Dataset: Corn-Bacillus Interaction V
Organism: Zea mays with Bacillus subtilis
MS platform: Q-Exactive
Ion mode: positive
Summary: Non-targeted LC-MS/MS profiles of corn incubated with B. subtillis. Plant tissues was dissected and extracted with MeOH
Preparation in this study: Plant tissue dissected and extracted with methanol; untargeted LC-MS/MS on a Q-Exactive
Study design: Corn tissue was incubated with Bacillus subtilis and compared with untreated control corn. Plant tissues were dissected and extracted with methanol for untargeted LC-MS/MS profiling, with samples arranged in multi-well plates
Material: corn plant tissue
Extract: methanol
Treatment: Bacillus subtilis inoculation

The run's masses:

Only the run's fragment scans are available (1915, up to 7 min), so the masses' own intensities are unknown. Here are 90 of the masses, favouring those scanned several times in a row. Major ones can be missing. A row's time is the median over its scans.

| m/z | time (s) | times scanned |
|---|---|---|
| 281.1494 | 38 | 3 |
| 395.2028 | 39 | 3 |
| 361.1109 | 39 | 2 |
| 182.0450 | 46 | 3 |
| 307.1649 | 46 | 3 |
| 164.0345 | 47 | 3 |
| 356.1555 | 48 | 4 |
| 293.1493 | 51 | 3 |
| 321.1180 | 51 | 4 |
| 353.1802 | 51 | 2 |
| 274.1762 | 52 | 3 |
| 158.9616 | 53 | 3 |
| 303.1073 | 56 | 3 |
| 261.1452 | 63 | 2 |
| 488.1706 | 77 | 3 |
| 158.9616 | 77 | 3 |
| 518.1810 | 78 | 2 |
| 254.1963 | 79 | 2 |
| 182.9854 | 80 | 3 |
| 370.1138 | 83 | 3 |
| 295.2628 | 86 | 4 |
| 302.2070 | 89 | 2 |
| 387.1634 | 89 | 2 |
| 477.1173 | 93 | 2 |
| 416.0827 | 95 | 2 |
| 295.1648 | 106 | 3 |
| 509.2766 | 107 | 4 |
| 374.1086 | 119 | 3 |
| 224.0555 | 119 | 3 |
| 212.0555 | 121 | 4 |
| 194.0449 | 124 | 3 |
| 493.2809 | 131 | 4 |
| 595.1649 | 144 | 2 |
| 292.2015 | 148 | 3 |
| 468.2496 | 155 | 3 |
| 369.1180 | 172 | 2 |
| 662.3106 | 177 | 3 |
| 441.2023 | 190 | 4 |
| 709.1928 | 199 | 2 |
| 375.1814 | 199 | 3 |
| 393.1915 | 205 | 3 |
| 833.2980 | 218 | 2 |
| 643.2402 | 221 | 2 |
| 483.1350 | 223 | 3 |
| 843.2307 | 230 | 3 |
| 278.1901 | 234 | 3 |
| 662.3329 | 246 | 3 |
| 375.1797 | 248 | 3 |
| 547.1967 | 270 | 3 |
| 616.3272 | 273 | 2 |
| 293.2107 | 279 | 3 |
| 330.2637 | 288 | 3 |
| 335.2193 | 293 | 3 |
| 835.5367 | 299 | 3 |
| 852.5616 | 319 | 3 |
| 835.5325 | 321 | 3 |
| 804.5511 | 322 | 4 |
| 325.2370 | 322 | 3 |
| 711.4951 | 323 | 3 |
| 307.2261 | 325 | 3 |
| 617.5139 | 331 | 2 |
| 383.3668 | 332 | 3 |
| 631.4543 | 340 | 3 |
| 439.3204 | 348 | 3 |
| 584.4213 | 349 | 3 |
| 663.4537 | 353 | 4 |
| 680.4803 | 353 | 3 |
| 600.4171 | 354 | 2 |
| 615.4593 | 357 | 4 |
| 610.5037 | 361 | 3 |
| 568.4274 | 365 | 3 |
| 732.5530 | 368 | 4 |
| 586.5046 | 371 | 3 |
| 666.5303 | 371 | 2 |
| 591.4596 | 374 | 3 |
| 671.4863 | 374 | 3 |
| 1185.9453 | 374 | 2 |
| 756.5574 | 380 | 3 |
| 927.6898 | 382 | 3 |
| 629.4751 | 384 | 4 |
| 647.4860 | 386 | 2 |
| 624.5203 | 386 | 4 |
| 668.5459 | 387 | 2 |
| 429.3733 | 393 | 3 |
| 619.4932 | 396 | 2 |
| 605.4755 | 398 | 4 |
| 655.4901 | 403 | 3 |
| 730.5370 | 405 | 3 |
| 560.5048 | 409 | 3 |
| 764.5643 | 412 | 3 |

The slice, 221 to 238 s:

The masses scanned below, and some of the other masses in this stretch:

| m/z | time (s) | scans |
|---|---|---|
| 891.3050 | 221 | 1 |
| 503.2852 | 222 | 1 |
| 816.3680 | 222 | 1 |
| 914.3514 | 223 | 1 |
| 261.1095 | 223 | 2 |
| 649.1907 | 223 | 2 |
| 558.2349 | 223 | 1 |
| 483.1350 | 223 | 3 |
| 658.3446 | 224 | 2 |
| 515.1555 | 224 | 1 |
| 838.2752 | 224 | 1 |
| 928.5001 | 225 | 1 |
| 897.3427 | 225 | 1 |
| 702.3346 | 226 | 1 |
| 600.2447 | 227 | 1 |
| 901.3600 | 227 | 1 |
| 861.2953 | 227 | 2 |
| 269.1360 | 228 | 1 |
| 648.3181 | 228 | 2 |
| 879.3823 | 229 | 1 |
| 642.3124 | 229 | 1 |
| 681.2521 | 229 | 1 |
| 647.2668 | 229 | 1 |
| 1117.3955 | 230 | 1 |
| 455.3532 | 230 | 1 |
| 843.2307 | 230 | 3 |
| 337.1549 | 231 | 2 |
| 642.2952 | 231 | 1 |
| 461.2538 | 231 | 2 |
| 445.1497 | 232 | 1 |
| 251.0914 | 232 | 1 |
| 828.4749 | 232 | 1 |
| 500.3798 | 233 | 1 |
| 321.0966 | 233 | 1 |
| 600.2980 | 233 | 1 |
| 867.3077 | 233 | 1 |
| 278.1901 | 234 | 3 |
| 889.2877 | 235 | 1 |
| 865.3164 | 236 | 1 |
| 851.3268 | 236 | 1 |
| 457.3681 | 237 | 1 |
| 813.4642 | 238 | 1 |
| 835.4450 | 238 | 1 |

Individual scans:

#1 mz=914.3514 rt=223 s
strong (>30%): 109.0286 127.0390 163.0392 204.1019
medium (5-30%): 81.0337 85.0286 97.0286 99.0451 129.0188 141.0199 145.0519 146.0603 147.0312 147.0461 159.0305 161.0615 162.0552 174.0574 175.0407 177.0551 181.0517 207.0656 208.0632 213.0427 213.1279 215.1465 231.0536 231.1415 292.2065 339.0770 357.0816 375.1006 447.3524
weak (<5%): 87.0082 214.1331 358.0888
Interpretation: Low-mass fragments fit 99.0451 C5H7O2+, 85.0286 C4H5O2+. Formula: undetermined. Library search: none.

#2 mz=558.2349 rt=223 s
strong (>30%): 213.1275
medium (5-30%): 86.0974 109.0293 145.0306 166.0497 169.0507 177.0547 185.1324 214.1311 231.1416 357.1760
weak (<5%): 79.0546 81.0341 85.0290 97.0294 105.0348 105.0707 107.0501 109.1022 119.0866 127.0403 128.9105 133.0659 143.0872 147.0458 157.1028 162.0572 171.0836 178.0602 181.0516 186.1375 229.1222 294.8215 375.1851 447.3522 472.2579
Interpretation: Low-mass fragments fit 109.0293 C6H5O2+, 86.0974 C5H12N+. Formula: undetermined. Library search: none.

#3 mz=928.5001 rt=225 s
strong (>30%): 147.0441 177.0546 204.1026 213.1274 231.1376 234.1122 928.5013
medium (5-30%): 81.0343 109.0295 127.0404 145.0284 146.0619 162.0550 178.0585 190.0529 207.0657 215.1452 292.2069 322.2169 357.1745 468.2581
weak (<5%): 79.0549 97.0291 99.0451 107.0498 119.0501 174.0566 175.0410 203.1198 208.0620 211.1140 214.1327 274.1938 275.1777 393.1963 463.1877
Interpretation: Low-mass fragments fit 109.0295 C6H5O2+, 81.0343 C5H5O+. Formula: undetermined. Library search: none.

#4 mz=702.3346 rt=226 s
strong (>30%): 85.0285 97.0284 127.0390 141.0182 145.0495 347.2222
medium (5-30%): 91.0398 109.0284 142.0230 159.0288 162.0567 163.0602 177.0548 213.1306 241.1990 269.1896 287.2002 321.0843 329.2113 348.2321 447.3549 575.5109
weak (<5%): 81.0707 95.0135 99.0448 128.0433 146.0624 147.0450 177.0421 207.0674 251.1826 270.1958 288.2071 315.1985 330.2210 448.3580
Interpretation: Low-mass fragments fit 91.0398 C3H7O3+, 85.0285 C4H5O2+. Formula: undetermined. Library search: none.

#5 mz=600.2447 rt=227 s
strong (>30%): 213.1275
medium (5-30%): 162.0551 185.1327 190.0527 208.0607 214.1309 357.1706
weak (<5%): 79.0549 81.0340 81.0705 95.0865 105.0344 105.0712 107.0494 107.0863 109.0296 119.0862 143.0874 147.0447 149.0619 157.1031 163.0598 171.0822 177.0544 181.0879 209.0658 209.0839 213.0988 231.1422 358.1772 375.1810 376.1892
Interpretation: Ion formula probably C31H38NO11+. Another ion of the same compound would help confirm this.
Assigned peaks: 107.0494: C7H7O+; 147.0447: C9H7O2+; 162.0551: C9H8NO2+; 177.0544: C10H9O3+; 185.1327: C14H17+; 208.0607: C10H10NO4+; 213.1275: C15H17O+; 357.1706: C21H25O5+

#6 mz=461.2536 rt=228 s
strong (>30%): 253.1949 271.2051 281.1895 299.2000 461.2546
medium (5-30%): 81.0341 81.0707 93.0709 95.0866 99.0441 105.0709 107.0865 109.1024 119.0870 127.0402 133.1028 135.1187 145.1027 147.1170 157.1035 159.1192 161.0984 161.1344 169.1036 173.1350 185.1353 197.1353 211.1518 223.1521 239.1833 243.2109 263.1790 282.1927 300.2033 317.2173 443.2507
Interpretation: Ion formula probably C26H37O7+.
Assigned peaks: 81.0341: C5H5O+; 81.0707: C6H9+; 93.0709: C7H9+; 95.0866: C7H11+; 99.0441: C5H7O2+; 105.0709: C8H9+; 107.0865: C8H11+; 147.1170: C11H15+; 243.2109: C18H27+; 253.1949: C19H25+; 263.1790: C20H23+; 271.2051: C19H27O+; 281.1895: C20H25O+; 299.2000: C20H27O2+; 461.2546: precursor

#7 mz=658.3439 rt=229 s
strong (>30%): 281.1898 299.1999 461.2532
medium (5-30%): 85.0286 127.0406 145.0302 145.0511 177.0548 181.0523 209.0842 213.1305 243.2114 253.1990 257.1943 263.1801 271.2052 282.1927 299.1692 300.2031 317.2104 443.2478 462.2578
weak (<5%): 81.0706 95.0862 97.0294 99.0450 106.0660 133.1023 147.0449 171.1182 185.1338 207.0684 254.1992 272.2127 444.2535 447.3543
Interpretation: Ion formula probably C32H52NO13+.
Assigned peaks: 85.0286: C4H5O2+; 177.0548: C10H9O3+; 185.1338: C14H17+; 243.2114: C18H27+; 263.1801: C20H23+; 271.2052: C19H27O+; 281.1898: C20H25O+; 299.1692: C12H27O8+; 299.1999: C20H27O2+; 317.2104: C20H29O3+; 443.2478: C19H39O11+; 461.2532: C26H37O7+

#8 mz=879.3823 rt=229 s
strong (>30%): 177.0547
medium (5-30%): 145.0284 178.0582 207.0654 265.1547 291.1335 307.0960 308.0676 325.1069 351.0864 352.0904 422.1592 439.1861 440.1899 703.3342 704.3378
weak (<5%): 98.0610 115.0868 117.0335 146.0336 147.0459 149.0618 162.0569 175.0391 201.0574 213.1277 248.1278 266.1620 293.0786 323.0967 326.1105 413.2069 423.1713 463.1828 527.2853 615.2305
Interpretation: Likely formula C48H54N4O12 ([M+H]+, ion C48H55N4O12+).
Assigned peaks: 145.0284: C9H5O2+; 175.0391: C10H7O3+; 177.0547: C10H9O3+; 265.1547: C14H21N2O3+; 291.1335: C15H19N2O4+; 308.0676: C16H10N3O4+; 422.1592: C24H24NO6+; 439.1861: C24H27N2O6+

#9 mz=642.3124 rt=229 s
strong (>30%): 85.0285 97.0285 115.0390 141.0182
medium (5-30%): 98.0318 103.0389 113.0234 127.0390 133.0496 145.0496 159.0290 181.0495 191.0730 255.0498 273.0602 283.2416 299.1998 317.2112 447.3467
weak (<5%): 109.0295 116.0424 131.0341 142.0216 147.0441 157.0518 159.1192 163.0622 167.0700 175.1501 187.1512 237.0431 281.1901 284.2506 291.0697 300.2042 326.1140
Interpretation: Likely formula C31H44O13 ([M+NH4]+, ion C31H48NO13+). Another ion of the same compound would help confirm this.
Assigned peaks: 85.0285: C4H5O2+; 97.0285: C5H5O2+; 103.0389: C4H7O3+; 113.0234: C5H5O3+; 115.0390: C5H7O3+; 127.0390: C6H7O3+; 133.0496: C5H9O4+; 141.0182: C6H5O4+; 145.0496: C6H9O4+; 159.0290: C6H7O5+; 181.0495: C9H9O4+; 255.0498: C11H11O7+; 273.0602: C11H13O8+; 281.1901: C20H25O+; 283.2416: C21H31+; 299.1998: C20H27O2+; 317.2112: C20H29O3+; 447.3467: C28H47O4+

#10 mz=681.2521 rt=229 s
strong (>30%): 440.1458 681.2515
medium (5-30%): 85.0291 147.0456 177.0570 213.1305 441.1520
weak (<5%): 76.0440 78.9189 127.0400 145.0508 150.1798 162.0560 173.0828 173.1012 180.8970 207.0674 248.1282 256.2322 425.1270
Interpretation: Ion formula probably C34H42NaO13+. This scan alone may not settle the call.

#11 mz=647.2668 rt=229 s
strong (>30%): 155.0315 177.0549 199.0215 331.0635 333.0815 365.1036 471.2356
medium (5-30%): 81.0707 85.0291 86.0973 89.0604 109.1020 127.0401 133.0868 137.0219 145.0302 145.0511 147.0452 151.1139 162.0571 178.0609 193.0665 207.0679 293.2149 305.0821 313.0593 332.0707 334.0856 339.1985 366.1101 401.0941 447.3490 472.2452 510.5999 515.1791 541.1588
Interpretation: Appears at about the same time as scan 9, and together they fit one molecule, C31H44O13, as [M+NH4]+ there and [M+Na]+ here. Going by this scan only: Precursor loses C6H8O6 to 471.2356. Low-mass fragments fit 133.0868 C6H13O3+, 109.1020 C8H13+, 89.0604 C4H9O2+, 86.0973 C5H12N+, 85.0291 C4H5O2+, 81.0707 C6H9+. Formula: undetermined. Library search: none.

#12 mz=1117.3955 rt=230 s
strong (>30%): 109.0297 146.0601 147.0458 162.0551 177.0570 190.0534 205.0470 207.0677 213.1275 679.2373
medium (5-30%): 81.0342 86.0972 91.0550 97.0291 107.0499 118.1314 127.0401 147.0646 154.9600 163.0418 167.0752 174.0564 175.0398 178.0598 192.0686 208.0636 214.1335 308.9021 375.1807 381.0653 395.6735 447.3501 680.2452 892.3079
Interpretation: Low-mass fragments fit 107.0499 C7H7O+, 97.0291 C5H5O2+, 91.0550 C7H7+, 86.0972 C5H12N+, 81.0342 C5H5O+. Formula: undetermined. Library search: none.

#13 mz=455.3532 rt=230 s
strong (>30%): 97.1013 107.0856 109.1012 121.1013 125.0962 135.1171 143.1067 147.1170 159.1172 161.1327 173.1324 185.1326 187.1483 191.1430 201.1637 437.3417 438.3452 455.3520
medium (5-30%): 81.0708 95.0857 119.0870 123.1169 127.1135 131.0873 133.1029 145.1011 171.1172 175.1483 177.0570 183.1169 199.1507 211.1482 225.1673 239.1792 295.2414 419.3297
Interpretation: Ion formula C30H47O3+; adduct and structure open.
Assigned peaks: 81.0708: C6H9+; 95.0857: C7H11+; 97.1013: C7H13+; 107.0856: C8H11+; 109.1012: C8H13+; 121.1013: C9H13+; 123.1169: C9H15+; 125.0962: C8H13O+; 135.1171: C10H15+; 143.1067: C8H15O2+; 145.1011: C11H13+; 147.1170: C11H15+; 159.1172: C12H15+; 161.1327: C12H17+; 171.1172: C13H15+; 173.1324: C13H17+; 175.1483: C13H19+; 183.1169: C14H15+; 185.1326: C14H17+; 187.1483: C14H19+; 191.1430: C13H19O+; 201.1637: C15H21+; 211.1482: C16H19+; 239.1792: C18H23+; 295.2414: C22H31+; 419.3297: C30H43O+ loss of 2 H2O; 437.3417: C30H45O2+ loss of H2O; 455.3520: precursor

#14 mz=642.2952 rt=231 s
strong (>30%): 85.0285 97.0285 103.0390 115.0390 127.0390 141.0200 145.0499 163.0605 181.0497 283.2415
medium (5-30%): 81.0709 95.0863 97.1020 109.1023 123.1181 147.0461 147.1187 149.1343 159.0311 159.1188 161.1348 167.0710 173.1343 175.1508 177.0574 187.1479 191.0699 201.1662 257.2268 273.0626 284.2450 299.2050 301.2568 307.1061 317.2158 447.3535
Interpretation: Ion formula probably C27H48NO16+.
Assigned peaks: 81.0709: C6H9+; 85.0285: C4H5O2+; 95.0863: C7H11+; 97.0285: C5H5O2+; 97.1020: C7H13+; 103.0390: C4H7O3+; 109.1023: C8H13+; 115.0390: C5H7O3+; 127.0390: C6H7O3+; 145.0499: C6H9O4+; 159.0311: C9H5NO2+•; 163.0605: C6H11O5+; 167.0710: C9H11O3+; 177.0574: C13H7N+•; 181.0497: C9H9O4+; 187.1479: C14H19+; 191.0699: C11H11O3+; 257.2268: C19H29+; 283.2415: C21H31+; 307.1061: C15H17NO6+•

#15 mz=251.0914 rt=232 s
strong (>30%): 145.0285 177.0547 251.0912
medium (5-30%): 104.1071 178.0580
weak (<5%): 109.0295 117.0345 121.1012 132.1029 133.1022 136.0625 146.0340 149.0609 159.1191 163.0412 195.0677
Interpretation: Ion formula C13H15O5+; adduct and structure open. Class: Cinnamic acids and derivatives.
Structure candidates, most likely first: COc1cc(C=CC(=O)OCC2CO2)ccc1O as [M+H]+ 0.17; 1-feruloyl-glycerol, COc1cc(C=CC(=O)OCC(O)CO)ccc1O as [M+H-H2O]+ 0.16; something else 0.67
Assigned peaks: 117.0345: C8H5O+; 145.0285: C9H5O2+; 177.0547: C10H9O3+ loss of C3H6O2; 251.0912: precursor

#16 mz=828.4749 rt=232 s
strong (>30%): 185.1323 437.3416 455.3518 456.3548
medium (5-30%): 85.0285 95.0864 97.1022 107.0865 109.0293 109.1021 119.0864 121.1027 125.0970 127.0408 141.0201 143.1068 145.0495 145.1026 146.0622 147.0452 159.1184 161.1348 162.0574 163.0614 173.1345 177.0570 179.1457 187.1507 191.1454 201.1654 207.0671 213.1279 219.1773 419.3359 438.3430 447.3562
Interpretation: Ion formula C42H70NO15+; adduct and structure open.
Assigned peaks: 85.0285: C4H5O2+; 95.0864: C7H11+; 97.1022: C7H13+; 107.0865: C8H11+; 109.0293: C6H5O2+; 109.1021: C8H13+; 119.0864: C9H11+; 125.0970: C8H13O+; 143.1068: C8H15O2+; 145.0495: C6H9O4+; 147.0452: C9H7O2+; 177.0570: C13H7N+•; 185.1323: C14H17+; 213.1279: C15H17O+; 419.3359: C23H47O6+; 437.3416: C30H45O2+; 455.3518: C30H47O3+

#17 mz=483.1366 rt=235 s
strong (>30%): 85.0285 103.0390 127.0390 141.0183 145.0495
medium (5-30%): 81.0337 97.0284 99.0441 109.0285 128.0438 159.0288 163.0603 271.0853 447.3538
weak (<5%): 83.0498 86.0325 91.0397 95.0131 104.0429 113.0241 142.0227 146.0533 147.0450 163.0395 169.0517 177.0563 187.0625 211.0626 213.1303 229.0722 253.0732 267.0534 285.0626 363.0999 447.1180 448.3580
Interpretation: Ion formula probably C18H27O15+.
Assigned peaks: 81.0337: C5H5O+; 85.0285: C4H5O2+; 97.0284: C5H5O2+; 99.0441: C5H7O2+; 103.0390: C4H7O3+; 109.0285: C6H5O2+; 127.0390: C6H7O3+; 141.0183: C6H5O4+; 145.0495: C6H9O4+; 159.0288: C6H7O5+; 163.0603: C6H11O5+

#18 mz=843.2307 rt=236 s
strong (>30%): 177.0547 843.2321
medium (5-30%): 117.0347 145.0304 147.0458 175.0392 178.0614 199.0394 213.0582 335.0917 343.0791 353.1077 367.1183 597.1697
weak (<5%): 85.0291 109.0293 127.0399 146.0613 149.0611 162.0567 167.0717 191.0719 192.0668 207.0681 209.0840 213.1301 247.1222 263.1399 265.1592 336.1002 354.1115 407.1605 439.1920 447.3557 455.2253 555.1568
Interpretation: Tentatively COc1cc(C=CC(=O)OCC2OC(COC(C)=O)(OC3OC(COC(C)=O)C(O)C(O)C3OC(C)=O)C(OC(=O)C=Cc3ccc(O)c(OC)c3)C2O)ccc1O or a related isomer (C38H44O20, [M+Na]+). This scan alone may not settle the call.
Assigned peaks: 175.0392: C10H7O3+; 177.0547: C10H9O3+; 178.0614: C10H10O3+•; 199.0394: C12H7O3+; 265.1592: C19H21O+; 335.0917: C20H15O5+; 367.1183: C21H19O6+; 843.2321: precursor

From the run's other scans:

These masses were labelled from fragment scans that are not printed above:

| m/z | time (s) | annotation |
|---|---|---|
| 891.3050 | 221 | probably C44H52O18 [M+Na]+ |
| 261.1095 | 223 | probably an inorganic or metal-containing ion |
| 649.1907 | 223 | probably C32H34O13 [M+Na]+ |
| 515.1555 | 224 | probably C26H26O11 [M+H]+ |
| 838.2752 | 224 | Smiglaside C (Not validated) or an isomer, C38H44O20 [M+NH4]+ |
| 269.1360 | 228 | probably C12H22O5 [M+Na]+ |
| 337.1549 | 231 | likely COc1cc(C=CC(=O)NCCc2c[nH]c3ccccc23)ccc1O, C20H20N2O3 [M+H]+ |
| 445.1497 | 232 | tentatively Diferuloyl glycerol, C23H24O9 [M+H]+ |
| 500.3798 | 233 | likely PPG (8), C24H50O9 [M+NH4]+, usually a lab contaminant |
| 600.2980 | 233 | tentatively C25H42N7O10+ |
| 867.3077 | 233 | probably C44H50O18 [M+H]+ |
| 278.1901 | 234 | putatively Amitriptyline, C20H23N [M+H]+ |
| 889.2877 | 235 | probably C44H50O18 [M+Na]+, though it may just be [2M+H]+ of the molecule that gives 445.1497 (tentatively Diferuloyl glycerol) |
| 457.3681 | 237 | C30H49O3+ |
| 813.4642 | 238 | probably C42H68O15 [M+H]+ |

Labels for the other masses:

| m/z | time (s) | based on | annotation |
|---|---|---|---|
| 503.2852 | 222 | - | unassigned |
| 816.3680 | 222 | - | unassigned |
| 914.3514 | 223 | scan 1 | unassigned |
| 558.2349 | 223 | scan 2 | unassigned |
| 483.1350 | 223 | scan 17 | tentatively C18H27O15+ |
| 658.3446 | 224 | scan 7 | tentatively C32H52NO13+ |
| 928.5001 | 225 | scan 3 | unassigned |
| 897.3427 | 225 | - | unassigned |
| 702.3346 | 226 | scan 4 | unassigned |
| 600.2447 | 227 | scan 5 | tentatively C31H38NO11+ |
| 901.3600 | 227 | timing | probably [M+Na]+ of the molecule that gives 879.3823 (C48H54N4O12) |
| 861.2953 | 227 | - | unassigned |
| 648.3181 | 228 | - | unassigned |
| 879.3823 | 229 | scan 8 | probably C48H54N4O12 [M+H]+ |
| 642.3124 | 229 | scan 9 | probably C31H44O13 [M+NH4]+ |
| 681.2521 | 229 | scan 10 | tentatively C34H42NaO13+ |
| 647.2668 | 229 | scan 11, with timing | probably [M+Na]+ of the molecule that gives 642.3124 (C31H44O13) |
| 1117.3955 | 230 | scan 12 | unassigned |
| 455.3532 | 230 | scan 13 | C30H47O3+ |
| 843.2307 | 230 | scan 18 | tentatively COc1cc(C=CC(=O)OCC2OC(COC(C)=O)(OC3OC(COC(C)=O)C(O)C(O)C3OC(C)=O)C(OC(=O)C=Cc3ccc(O)c(OC)c3)C2O)ccc1O or an isomer, C38H44O20 [M+Na]+ |
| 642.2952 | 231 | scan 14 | tentatively C27H48NO16+ |
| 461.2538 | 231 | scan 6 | tentatively C26H37O7+ |
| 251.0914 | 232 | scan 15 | C13H15O5+ |
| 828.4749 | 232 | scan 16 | C42H70NO15+ |
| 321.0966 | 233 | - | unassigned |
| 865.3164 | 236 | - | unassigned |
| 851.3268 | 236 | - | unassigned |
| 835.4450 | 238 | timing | probably [M+Na]+ of the molecule that gives 813.4642 (C42H68O15) |

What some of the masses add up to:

- At 229 s, 2 masses probably come from one molecule, C48H54N4O12: 879.3823 [M+H]+ and 901.3600 [M+Na]+.
- At 229 s, 2 masses probably come from one molecule, C31H44O13: 642.3124 [M+NH4]+ and 647.2668 [M+Na]+.
- At 238 s, 2 masses probably come from one molecule, C42H68O15: 813.4642 [M+H]+ and 835.4450 [M+Na]+.